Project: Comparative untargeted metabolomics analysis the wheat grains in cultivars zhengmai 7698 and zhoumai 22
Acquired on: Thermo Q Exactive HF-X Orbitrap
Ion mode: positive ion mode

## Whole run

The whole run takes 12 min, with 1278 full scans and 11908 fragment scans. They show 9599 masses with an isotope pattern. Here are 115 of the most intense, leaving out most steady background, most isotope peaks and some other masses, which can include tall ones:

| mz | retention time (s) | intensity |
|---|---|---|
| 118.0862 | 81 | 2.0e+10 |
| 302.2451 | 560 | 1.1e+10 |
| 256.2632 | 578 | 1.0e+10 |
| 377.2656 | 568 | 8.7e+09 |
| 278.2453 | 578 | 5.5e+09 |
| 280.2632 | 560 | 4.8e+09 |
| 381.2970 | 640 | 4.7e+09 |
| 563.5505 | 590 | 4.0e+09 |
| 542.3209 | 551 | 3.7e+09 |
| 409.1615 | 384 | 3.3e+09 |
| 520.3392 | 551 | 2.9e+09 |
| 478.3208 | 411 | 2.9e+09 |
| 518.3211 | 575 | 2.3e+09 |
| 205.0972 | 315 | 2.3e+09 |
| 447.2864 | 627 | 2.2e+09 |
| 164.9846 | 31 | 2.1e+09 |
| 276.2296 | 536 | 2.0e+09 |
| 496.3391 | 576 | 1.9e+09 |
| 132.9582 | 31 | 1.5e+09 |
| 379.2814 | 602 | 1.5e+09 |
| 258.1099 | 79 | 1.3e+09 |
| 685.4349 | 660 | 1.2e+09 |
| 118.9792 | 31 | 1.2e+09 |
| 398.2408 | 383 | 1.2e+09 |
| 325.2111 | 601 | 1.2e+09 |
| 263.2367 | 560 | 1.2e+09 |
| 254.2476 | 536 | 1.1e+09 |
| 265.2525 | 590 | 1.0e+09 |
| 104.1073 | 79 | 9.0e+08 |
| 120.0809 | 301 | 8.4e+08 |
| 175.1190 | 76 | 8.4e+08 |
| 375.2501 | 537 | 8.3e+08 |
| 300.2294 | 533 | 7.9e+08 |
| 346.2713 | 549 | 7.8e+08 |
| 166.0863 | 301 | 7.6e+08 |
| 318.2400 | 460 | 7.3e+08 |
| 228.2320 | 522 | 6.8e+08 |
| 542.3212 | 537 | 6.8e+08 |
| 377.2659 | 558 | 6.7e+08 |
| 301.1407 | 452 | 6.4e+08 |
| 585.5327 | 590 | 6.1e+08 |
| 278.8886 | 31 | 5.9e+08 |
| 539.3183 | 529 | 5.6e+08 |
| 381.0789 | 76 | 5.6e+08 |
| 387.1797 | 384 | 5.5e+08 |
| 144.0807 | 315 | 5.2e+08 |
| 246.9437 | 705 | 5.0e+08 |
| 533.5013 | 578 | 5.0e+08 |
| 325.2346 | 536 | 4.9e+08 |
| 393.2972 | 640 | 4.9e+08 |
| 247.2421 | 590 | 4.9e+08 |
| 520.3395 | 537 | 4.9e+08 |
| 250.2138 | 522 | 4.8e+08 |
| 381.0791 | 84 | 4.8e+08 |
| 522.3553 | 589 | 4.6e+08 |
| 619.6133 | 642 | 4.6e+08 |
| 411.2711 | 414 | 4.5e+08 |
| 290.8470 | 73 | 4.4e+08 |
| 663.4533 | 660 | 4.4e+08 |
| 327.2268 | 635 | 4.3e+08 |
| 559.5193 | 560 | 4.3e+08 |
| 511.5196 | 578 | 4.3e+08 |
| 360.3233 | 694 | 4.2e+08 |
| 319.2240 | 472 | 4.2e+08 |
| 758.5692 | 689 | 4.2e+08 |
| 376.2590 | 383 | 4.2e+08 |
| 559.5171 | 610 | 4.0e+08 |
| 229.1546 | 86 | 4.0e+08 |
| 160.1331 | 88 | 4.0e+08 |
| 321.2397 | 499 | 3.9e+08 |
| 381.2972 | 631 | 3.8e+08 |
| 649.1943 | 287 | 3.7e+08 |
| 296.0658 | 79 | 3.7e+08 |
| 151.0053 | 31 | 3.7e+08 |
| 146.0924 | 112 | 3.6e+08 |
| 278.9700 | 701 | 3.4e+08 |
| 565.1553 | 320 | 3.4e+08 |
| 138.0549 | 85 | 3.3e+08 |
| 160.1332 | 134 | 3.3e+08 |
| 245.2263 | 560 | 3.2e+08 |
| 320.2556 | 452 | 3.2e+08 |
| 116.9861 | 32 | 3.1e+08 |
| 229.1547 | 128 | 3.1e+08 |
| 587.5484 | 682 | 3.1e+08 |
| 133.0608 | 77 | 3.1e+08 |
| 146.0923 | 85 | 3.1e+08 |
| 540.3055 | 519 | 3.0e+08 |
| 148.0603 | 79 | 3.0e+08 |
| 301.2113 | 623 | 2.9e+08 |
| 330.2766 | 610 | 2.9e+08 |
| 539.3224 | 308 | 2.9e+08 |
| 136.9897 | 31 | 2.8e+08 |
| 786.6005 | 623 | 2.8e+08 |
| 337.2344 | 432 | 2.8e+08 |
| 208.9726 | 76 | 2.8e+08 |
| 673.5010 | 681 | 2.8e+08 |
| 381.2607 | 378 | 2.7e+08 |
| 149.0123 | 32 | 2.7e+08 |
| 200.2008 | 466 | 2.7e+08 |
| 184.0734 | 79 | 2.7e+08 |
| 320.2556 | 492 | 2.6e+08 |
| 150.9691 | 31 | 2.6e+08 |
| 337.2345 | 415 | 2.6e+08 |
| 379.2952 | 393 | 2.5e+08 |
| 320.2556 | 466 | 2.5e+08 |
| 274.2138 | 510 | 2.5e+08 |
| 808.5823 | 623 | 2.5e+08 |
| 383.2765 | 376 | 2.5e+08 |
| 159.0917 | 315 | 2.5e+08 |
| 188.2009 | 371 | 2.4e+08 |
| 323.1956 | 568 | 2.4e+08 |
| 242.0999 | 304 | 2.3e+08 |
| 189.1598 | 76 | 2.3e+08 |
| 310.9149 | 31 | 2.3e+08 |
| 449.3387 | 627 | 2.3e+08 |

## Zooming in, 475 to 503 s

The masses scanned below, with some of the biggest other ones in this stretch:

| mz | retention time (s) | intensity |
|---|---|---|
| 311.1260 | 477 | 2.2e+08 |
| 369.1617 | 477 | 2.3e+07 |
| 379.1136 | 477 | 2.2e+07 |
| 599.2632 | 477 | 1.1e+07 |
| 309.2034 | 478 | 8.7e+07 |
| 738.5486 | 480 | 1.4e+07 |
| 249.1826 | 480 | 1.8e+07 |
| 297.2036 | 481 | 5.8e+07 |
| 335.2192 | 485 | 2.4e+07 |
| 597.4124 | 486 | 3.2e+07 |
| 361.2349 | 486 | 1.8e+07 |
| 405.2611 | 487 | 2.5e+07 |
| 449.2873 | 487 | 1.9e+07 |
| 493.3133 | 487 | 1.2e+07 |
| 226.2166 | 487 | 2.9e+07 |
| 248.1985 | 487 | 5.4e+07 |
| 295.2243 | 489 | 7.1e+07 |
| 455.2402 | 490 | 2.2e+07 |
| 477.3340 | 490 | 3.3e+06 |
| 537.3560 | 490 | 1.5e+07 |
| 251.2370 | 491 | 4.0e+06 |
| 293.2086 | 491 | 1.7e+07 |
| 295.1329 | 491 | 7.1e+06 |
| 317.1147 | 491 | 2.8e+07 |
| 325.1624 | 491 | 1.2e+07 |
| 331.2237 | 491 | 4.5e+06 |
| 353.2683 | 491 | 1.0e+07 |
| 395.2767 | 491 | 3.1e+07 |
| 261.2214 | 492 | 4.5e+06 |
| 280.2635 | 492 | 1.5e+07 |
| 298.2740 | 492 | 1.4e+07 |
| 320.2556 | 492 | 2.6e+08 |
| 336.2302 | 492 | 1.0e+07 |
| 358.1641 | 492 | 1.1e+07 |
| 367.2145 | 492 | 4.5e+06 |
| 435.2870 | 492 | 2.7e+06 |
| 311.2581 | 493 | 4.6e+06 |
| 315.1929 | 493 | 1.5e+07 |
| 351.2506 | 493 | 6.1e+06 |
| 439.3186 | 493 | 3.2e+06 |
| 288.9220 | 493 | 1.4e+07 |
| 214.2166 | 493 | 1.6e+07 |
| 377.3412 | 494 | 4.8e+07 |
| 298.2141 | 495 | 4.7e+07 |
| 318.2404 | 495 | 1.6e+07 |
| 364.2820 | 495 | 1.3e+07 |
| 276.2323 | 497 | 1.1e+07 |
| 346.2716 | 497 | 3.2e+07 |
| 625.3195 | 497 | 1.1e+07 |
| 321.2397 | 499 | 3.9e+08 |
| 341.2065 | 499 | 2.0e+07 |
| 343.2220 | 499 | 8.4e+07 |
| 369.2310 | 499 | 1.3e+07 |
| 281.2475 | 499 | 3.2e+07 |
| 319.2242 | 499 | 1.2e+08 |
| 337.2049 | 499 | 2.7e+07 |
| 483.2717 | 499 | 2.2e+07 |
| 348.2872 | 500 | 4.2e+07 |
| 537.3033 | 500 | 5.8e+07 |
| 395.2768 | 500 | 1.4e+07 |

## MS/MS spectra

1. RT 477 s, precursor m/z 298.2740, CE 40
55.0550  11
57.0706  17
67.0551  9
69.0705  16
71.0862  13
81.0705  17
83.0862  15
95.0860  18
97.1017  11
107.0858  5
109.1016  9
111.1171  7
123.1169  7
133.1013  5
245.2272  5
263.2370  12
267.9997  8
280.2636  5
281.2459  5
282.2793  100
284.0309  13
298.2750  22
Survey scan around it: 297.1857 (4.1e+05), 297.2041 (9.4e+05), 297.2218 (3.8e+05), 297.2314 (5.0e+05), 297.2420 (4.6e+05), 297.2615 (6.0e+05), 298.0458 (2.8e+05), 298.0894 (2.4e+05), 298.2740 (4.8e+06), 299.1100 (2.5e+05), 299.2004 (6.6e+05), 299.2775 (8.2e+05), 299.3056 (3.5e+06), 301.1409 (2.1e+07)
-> Composition C18H36NO2+; not identified further.
Assigned peaks:
298.2750 C18H36NO2+ (precursor)
280.2636 C18H34NO+ loss of H2O
263.2370 C18H31O+ loss of H2O + NH3
245.2272 C18H29+ loss of 2 H2O + NH3
133.1013 C10H13+
123.1169 C9H15+
111.1171 C8H15+
109.1016 C8H13+
107.0858 C8H11+
97.1017 C7H13+
95.0860 C7H11+
83.0862 C6H11+
81.0705 C6H9+
71.0862 C5H11+
69.0705 C5H9+
67.0551 C5H7+
57.0706 C4H9+
55.0550 C4H7+

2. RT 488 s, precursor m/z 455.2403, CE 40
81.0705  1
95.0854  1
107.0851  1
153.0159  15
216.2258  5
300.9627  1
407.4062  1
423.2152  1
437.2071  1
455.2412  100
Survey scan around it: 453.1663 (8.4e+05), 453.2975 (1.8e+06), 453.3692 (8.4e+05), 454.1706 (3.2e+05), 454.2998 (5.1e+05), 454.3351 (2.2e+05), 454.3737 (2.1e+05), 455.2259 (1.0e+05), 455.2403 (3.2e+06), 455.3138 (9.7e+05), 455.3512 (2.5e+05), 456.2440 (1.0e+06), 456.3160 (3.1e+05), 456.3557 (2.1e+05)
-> Ion formula probably C25H36NaO6+. Likely class: Prenol lipids.
Possible structures for C25H36O6 [M+Na]+ (probability):
Boletinin J, CC(=CCCC(C)=CCOC(=O)C(C)=CC(=O)O)CCC=C(C)CCC=C(C)C(=O)O 0.19
none of these 0.81
Assigned peaks:
455.2412 C25H36NaO6+ (precursor)
423.2152 C24H32NaO5+ loss of CH4O
153.0159 C5H6NaO4+
107.0851 C8H11+
95.0854 C7H11+

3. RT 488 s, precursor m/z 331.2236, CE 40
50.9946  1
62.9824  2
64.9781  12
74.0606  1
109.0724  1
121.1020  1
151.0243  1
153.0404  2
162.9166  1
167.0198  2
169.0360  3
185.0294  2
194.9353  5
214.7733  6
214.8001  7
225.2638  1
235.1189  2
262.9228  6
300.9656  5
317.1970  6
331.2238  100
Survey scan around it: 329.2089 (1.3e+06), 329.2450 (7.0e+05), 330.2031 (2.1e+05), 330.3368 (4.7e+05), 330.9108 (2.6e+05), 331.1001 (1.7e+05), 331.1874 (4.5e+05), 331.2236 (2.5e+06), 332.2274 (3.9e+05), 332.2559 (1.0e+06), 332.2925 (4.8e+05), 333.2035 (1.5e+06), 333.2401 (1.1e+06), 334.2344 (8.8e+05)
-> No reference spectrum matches. No formula scored well. By mass alone: 121.1020 C9H13+, 74.0606 C3H8NO+.

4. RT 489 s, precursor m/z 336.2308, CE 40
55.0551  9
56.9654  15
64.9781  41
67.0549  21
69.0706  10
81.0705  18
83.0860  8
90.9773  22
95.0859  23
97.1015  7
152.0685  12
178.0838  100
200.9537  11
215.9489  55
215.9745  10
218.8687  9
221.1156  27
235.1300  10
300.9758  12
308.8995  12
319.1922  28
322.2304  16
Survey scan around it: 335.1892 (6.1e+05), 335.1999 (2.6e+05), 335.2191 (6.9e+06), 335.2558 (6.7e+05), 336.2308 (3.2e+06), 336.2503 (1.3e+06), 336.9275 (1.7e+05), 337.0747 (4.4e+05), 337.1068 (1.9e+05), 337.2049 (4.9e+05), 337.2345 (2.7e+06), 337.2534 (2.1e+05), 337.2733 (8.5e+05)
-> Comes out with scan 1, and the two masses fit one molecule, C18H35NO2, as [M+H]+ there and [M+K]+ here. Going by this scan only: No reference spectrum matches. No formula scored well. By mass alone: 97.1015 C7H13+, 95.0859 C7H11+, 83.0860 C6H11+, 81.0705 C6H9+, 69.0706 C5H9+, 67.0549 C5H7+.

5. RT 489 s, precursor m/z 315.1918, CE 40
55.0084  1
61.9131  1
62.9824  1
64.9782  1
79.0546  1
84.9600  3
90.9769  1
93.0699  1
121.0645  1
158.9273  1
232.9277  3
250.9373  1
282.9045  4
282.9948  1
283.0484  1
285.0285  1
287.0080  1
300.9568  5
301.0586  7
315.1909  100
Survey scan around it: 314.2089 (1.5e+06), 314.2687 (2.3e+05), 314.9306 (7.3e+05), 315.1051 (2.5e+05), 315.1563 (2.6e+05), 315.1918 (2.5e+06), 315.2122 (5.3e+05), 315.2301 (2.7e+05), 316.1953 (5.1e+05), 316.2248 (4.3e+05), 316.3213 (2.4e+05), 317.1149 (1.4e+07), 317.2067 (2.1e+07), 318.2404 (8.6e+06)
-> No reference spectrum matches. No formula scored well. By mass alone: 93.0699 C7H9+, 79.0546 C6H7+.

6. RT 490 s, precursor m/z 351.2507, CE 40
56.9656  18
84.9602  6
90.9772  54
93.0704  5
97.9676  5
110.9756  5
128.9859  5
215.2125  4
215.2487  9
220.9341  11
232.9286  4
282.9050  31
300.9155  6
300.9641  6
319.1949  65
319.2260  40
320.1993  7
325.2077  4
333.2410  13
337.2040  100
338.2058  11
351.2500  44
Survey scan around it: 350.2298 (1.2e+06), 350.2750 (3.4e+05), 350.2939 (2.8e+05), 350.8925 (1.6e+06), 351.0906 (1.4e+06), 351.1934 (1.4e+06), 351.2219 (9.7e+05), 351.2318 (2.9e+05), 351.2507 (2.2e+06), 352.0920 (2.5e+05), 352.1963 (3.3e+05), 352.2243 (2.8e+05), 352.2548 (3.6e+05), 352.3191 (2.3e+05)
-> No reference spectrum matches. No formula scored well. Losses from the precursor: CH4O to 319.2260. The spectrum may be mixed.

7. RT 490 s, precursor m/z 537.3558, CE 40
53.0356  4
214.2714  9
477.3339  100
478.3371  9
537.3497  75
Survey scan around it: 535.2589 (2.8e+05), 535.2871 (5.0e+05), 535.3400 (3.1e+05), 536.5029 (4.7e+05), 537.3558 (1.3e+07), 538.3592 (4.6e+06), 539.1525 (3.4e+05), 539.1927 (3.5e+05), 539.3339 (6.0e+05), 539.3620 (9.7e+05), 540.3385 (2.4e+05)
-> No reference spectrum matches. Candidate ion formulas, none certain: C27H54O8P+ 0.40.

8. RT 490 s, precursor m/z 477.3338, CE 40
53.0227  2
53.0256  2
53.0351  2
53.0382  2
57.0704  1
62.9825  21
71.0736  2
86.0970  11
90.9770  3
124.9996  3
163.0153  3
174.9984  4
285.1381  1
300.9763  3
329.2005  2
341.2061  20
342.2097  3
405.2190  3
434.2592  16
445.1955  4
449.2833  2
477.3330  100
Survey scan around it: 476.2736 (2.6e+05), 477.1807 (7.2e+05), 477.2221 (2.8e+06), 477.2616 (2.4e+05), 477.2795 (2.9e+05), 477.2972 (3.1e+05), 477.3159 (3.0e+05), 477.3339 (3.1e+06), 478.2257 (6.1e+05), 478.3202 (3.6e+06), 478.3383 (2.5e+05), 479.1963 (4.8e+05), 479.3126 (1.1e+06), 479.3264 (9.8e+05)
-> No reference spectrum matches. No formula scored well. By mass alone: 86.0970 C5H12N+, 57.0704 C4H9+, 53.0382 C4H5+. The spectrum may be mixed.

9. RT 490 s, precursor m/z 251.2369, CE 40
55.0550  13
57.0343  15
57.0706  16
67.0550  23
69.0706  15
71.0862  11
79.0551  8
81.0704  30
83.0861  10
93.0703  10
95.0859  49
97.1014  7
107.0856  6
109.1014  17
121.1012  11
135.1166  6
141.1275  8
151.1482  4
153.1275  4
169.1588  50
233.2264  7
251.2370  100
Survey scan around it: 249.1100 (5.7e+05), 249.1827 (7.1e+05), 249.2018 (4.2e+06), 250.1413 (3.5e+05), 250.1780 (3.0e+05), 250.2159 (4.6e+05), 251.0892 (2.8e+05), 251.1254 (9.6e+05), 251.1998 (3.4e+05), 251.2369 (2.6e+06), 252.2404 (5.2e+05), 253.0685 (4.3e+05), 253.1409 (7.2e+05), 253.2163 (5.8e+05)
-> C17H31O+; most likely C17H30O as [M+H]+. No structure assigned.
Possible structures for C17H30O [M+H]+ (probability):
CCCCCCCCC(=O)C=CC1CCCCC1 (in silico) 0.11
none of these 0.89
Assigned peaks:
251.2370 C17H31O+ (precursor)
233.2264 C17H29+ loss of H2O
169.1588 C11H21O+ loss of C6H10
153.1275 C10H17O+ loss of C7H14
151.1482 C11H19+
141.1275 C9H17O+
135.1166 C10H15+
121.1012 C9H13+
109.1014 C8H13+
107.0856 C8H11+
97.1014 C7H13+
95.0859 C7H11+
93.0703 C7H9+
83.0861 C6H11+
81.0704 C6H9+
79.0551 C6H7+
71.0862 C5H11+
69.0706 C5H9+
67.0550 C5H7+
57.0706 C4H9+
57.0343 C3H5O+
55.0550 C4H7+

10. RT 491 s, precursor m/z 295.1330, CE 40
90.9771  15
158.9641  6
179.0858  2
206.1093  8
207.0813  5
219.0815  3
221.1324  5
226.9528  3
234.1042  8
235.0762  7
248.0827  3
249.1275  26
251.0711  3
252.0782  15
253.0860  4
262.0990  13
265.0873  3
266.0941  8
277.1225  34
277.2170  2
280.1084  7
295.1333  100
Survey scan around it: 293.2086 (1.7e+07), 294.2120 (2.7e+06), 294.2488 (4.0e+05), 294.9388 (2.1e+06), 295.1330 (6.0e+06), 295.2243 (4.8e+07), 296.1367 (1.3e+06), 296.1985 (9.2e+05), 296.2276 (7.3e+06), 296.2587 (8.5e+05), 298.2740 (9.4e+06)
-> C19H19O3+; most likely C19H18O3 as [M+H]+. No structure assigned. Likely class: Prenol lipids.
Possible structures for C19H18O3 [M+H]+ (probability):
Cc1coc2c1C(O)C(=O)c1c-2ccc2c1C=CCC2(C)C (in silico) 0.12
none of these 0.88
Assigned peaks:
295.1333 C19H19O3+ (precursor)
277.1225 C19H17O2+ loss of H2O
266.0941 C17H14O3+•
265.0873 C17H13O3+ loss of C2H6
262.0990 C18H14O2+•
253.0860 C16H13O3+ loss of C3H6
252.0782 C16H12O3+•
251.0711 C16H11O3+ loss of C3H8
249.1275 C18H17O+ loss of CH2O2
235.0762 C16H11O2+ loss of C3H8O
234.1042 C17H14O+•
221.1324 C17H17+ loss of C2H2O3
219.0815 C16H11O+ loss of C3H8O2
207.0813 C15H11O+ loss of C4H8O2
206.1093 C16H14+•
179.0858 C14H11+

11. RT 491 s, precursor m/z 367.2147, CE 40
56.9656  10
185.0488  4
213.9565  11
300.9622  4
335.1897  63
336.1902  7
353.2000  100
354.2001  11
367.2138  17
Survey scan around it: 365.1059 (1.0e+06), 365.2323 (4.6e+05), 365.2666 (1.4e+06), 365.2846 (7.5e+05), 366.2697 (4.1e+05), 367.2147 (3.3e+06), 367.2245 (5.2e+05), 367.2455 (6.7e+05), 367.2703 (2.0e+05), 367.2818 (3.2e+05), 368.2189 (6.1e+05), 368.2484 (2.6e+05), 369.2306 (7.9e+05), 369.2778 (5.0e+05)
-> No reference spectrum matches. Candidate ion formulas, none certain: C17H35O6S+ 0.23; C20H32ClN2O2+ 0.12. Losses from the precursor: CH4O to 335.1897.

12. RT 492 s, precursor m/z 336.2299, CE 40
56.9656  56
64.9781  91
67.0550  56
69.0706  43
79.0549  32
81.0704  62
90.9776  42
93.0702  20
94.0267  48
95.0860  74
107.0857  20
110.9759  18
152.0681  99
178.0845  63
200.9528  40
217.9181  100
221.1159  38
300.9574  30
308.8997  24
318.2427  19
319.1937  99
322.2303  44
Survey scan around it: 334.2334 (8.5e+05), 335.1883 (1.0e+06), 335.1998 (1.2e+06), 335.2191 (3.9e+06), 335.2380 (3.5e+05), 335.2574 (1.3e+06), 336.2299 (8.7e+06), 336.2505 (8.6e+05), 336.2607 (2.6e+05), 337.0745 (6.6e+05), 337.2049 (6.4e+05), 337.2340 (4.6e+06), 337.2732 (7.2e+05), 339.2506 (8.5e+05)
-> This mass peaks at the same time as that of scan 1, and the two masses fit one molecule, C18H35NO2, as [M+H]+ there and [M+K]+ here. Without that clue: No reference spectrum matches. No formula scored well. By mass alone: 107.0857 C8H11+, 95.0860 C7H11+, 93.0702 C7H9+, 81.0704 C6H9+, 79.0549 C6H7+, 69.0706 C5H9+, 67.0550 C5H7+.

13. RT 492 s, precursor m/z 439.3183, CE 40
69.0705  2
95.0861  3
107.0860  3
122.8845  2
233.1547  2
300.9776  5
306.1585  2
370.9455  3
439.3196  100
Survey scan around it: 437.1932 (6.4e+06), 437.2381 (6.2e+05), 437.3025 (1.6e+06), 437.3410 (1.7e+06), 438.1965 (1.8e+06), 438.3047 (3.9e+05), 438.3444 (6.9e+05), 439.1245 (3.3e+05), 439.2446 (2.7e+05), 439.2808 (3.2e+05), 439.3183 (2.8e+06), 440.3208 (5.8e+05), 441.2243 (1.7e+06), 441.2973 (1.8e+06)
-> Ion formula probably C27H44NaO3+. This scan alone may not settle the call.

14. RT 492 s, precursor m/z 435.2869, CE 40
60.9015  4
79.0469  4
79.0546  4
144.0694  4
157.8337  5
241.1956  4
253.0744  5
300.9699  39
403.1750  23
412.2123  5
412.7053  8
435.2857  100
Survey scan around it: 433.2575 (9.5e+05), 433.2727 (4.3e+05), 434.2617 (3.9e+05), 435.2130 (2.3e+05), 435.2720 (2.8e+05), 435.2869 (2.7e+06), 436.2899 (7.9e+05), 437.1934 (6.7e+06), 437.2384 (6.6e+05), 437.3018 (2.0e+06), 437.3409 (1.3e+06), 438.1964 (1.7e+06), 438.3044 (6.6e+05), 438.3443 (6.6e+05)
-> Ion formula probably C27H40NaO3+. Another ion of the same compound would help confirm this.

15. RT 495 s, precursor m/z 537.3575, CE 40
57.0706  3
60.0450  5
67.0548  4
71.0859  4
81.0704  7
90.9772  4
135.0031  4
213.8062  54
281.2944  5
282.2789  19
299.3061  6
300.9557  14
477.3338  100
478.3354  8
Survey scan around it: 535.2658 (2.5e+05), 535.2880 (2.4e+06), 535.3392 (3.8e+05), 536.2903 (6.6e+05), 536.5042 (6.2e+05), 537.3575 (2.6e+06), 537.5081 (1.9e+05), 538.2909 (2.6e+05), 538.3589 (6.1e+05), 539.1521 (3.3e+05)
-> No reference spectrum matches. No formula scored well. By mass alone: 81.0704 C6H9+, 60.0450 C2H6NO+.

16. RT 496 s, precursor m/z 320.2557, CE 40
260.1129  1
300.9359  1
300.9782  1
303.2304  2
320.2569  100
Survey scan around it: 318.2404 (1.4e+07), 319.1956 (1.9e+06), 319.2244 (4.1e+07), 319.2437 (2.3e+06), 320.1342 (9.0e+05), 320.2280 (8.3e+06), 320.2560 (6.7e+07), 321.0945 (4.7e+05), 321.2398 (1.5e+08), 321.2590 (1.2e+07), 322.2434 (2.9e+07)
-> This mass peaks at the same time as that of scan 1, and together they fit one molecule, C18H35NO2, as [M+H]+ there and [M+Na]+ here. That would make the ion C18H35NNaO2+.

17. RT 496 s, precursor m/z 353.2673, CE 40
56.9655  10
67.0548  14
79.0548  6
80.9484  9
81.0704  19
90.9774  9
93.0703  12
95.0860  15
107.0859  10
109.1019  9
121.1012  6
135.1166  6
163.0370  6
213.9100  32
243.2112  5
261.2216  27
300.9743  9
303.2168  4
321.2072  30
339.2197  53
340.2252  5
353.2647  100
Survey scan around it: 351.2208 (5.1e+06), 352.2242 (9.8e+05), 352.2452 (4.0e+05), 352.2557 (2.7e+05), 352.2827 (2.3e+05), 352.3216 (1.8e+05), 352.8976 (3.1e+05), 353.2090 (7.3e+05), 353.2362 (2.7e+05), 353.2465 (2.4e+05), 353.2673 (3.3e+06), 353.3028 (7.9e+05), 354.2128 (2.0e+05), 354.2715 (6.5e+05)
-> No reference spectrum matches. No formula scored well. By mass alone: 121.1012 C9H13+, 109.1019 C8H13+, 107.0859 C8H11+, 95.0860 C7H11+, 93.0703 C7H9+, 81.0704 C6H9+, 79.0548 C6H7+, 67.0548 C5H7+.

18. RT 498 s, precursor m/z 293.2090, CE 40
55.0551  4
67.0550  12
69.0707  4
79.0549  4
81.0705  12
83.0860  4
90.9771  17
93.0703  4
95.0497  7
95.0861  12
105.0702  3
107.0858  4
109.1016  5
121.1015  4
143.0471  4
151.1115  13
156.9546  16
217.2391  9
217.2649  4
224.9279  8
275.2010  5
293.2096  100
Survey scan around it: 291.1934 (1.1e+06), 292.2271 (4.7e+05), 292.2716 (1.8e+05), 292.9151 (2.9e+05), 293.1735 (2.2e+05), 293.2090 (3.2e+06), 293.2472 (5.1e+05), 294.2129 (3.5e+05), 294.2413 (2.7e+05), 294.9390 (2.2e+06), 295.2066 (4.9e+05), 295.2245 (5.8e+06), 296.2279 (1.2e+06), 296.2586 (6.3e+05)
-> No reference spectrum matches. No formula scored well. By mass alone: 109.1016 C8H13+, 95.0861 C7H11+, 93.0703 C7H9+, 83.0860 C6H11+, 81.0705 C6H9+, 79.0549 C6H7+, 67.0550 C5H7+.

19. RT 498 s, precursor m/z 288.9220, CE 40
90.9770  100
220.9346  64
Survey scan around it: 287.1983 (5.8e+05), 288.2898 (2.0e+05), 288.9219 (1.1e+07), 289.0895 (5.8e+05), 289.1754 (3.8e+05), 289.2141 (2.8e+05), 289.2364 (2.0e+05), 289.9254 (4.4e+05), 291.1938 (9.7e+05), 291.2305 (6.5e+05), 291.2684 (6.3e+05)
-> Likely inorganic or metal-containing ion.

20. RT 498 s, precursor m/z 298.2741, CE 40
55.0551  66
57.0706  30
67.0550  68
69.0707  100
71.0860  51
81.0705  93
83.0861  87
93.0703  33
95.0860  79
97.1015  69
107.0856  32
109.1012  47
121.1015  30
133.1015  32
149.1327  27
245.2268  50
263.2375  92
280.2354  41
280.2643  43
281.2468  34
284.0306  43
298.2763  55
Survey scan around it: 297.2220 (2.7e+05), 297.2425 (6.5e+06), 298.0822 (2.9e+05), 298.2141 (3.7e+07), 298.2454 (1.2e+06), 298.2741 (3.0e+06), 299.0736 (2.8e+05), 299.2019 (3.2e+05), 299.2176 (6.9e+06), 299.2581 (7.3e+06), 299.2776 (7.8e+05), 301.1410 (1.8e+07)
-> Composition C18H36NO2+; not identified further.
Assigned peaks:
298.2763 C18H36NO2+ (precursor)
280.2643 C18H34NO+ loss of H2O
263.2375 C18H31O+ loss of H2O + NH3
245.2268 C18H29+ loss of 2 H2O + NH3
149.1327 C11H17+
133.1015 C10H13+
121.1015 C9H13+
109.1012 C8H13+
107.0856 C8H11+
97.1015 C7H13+
95.0860 C7H11+
93.0703 C7H9+
83.0861 C6H11+
81.0705 C6H9+
71.0860 C5H11+
69.0707 C5H9+
67.0550 C5H7+
57.0706 C4H9+
55.0551 C4H7+

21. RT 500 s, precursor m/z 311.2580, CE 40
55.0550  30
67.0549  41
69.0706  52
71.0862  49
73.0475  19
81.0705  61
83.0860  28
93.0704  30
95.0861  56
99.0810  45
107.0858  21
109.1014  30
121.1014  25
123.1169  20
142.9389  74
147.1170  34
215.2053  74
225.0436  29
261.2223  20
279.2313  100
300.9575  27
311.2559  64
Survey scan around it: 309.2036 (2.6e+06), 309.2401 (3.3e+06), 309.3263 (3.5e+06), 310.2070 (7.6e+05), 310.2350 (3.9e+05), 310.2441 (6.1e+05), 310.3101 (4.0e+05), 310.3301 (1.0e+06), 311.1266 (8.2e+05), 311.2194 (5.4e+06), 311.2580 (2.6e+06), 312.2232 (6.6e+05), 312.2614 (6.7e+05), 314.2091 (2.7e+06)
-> Composition C19H35O3+; not identified further. The spectrum may be mixed.
Assigned peaks:
311.2559 C19H35O3+ (precursor)
261.2223 C18H29O+
147.1170 C11H15+
123.1169 C9H15+
121.1014 C9H13+
109.1014 C8H13+
107.0858 C8H11+
99.0810 C6H11O+
95.0861 C7H11+
93.0704 C7H9+
83.0860 C6H11+
81.0705 C6H9+
71.0862 C5H11+
69.0706 C5H9+
67.0549 C5H7+
55.0550 C4H7+

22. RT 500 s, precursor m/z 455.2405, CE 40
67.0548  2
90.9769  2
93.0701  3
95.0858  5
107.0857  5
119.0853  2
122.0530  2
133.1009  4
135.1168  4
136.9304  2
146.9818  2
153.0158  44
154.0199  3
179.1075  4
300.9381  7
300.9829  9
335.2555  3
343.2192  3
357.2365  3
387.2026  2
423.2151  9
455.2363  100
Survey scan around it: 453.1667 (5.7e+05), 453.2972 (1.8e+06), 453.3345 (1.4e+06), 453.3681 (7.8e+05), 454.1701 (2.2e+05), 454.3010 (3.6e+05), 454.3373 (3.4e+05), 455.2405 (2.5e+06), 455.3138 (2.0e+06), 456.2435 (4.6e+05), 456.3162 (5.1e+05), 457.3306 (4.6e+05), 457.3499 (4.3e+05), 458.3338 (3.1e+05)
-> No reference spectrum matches. No formula scored well. Losses from the precursor: CH4O to 423.2151. By mass alone: 135.1168 C10H15+, 119.0853 C9H11+, 107.0857 C8H11+, 95.0858 C7H11+, 93.0701 C7H9+, 67.0548 C5H7+.

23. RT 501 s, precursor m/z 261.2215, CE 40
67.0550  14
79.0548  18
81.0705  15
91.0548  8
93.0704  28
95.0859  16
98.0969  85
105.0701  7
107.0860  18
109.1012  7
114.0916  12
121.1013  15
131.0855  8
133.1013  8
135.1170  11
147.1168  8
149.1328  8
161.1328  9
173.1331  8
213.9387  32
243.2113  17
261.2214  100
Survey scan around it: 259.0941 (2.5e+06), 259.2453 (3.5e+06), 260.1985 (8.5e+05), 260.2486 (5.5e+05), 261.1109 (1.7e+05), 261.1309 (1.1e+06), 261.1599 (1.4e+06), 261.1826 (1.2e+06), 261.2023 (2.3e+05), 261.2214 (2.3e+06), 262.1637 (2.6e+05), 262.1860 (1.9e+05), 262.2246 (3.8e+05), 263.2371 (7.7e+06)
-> Composition C18H29O+; not identified further. The spectrum may be mixed.
Assigned peaks:
261.2214 C18H29O+ (precursor)
243.2113 C18H27+ loss of H2O
173.1331 C13H17+ loss of C5H12O
161.1328 C12H17+
149.1328 C11H17+
147.1168 C11H15+
135.1170 C10H15+
133.1013 C10H13+
131.0855 C10H11+
121.1013 C9H13+
109.1012 C8H13+
107.0860 C8H11+
105.0701 C8H9+
95.0859 C7H11+
93.0704 C7H9+
91.0548 C7H7+
81.0705 C6H9+
79.0548 C6H7+
67.0550 C5H7+

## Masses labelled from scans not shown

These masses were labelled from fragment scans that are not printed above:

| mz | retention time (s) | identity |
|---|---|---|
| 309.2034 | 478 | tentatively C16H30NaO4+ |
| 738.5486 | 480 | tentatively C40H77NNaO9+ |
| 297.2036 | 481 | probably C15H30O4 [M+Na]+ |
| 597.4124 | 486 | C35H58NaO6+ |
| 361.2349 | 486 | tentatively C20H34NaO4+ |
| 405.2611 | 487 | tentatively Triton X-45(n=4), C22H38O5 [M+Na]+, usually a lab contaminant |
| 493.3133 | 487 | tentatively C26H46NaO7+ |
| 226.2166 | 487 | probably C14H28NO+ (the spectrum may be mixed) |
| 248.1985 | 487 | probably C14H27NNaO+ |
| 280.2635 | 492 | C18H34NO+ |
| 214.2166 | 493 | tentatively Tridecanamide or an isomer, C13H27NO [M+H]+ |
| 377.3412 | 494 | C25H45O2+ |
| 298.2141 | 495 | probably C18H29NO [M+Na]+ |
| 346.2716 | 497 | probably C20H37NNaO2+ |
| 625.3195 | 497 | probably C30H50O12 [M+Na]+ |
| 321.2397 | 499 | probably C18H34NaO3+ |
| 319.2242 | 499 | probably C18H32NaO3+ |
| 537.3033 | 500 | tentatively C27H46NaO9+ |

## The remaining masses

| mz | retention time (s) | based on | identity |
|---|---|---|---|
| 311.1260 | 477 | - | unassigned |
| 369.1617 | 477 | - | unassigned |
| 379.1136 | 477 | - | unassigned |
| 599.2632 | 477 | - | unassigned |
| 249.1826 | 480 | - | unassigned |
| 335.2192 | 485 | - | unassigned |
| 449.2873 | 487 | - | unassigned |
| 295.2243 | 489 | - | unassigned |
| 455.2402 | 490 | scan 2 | tentatively C25H36NaO6+ |
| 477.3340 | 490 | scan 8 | unassigned |
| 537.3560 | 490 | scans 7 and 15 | unassigned |
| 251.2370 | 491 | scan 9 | probably C17H30O [M+H]+ |
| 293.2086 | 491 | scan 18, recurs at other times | unassigned (perhaps background, or a peak's tail) |
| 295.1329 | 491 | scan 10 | probably C19H18O3 [M+H]+ |
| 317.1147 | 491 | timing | probably [M+Na]+ of the molecule that gives 295.1329 (C19H18O3) |
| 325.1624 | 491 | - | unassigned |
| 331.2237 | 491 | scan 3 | unassigned |
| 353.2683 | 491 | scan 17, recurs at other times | unassigned (perhaps background, or a peak's tail) |
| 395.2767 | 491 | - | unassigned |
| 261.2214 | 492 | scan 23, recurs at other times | C18H29O+ (the spectrum may be mixed) (perhaps background, or a peak's tail) |
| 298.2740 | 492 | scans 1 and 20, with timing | probably [M+H]+ of the molecule that gives 320.2556 (C18H35NO2) |
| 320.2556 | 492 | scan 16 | probably C18H35NNaO2+, which with 298.2740 and 336.2302 fits [M+Na]+ of C18H35NO2 |
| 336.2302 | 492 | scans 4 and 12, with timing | probably [M+K]+ of the molecule that gives 320.2556 (C18H35NO2) |
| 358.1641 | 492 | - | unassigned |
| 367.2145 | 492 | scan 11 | unassigned |
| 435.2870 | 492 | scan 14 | tentatively C27H40NaO3+ |
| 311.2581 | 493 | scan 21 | C19H35O3+ (the spectrum may be mixed) |
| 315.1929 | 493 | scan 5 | unassigned |
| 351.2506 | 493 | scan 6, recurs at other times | unassigned (perhaps background, or a peak's tail) |
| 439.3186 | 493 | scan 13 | tentatively C27H44NaO3+ |
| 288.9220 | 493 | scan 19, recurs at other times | probably an inorganic or metal-containing ion (perhaps background, or a peak's tail) |
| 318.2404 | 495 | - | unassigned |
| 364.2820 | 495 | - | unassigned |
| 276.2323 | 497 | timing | probably [M+H]+ of the molecule that gives 298.2141 (C18H29NO) |
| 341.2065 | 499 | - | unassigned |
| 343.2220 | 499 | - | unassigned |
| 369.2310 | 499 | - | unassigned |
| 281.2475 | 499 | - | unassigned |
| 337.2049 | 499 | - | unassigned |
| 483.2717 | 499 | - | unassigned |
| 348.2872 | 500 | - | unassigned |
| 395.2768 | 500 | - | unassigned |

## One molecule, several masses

- At 491 s, 2 masses probably come from one molecule, C19H18O3: 295.1329 [M+H]+ and 317.1147 [M+Na]+.
- At 492 s, 3 masses probably come from one molecule, C18H35NO2: 320.2556 [M+Na]+, 298.2740 [M+H]+ and 336.2302 [M+K]+.
- At 495 s, 2 masses probably come from one molecule, C18H29NO: 298.2141 [M+Na]+ and 276.2323 [M+H]+.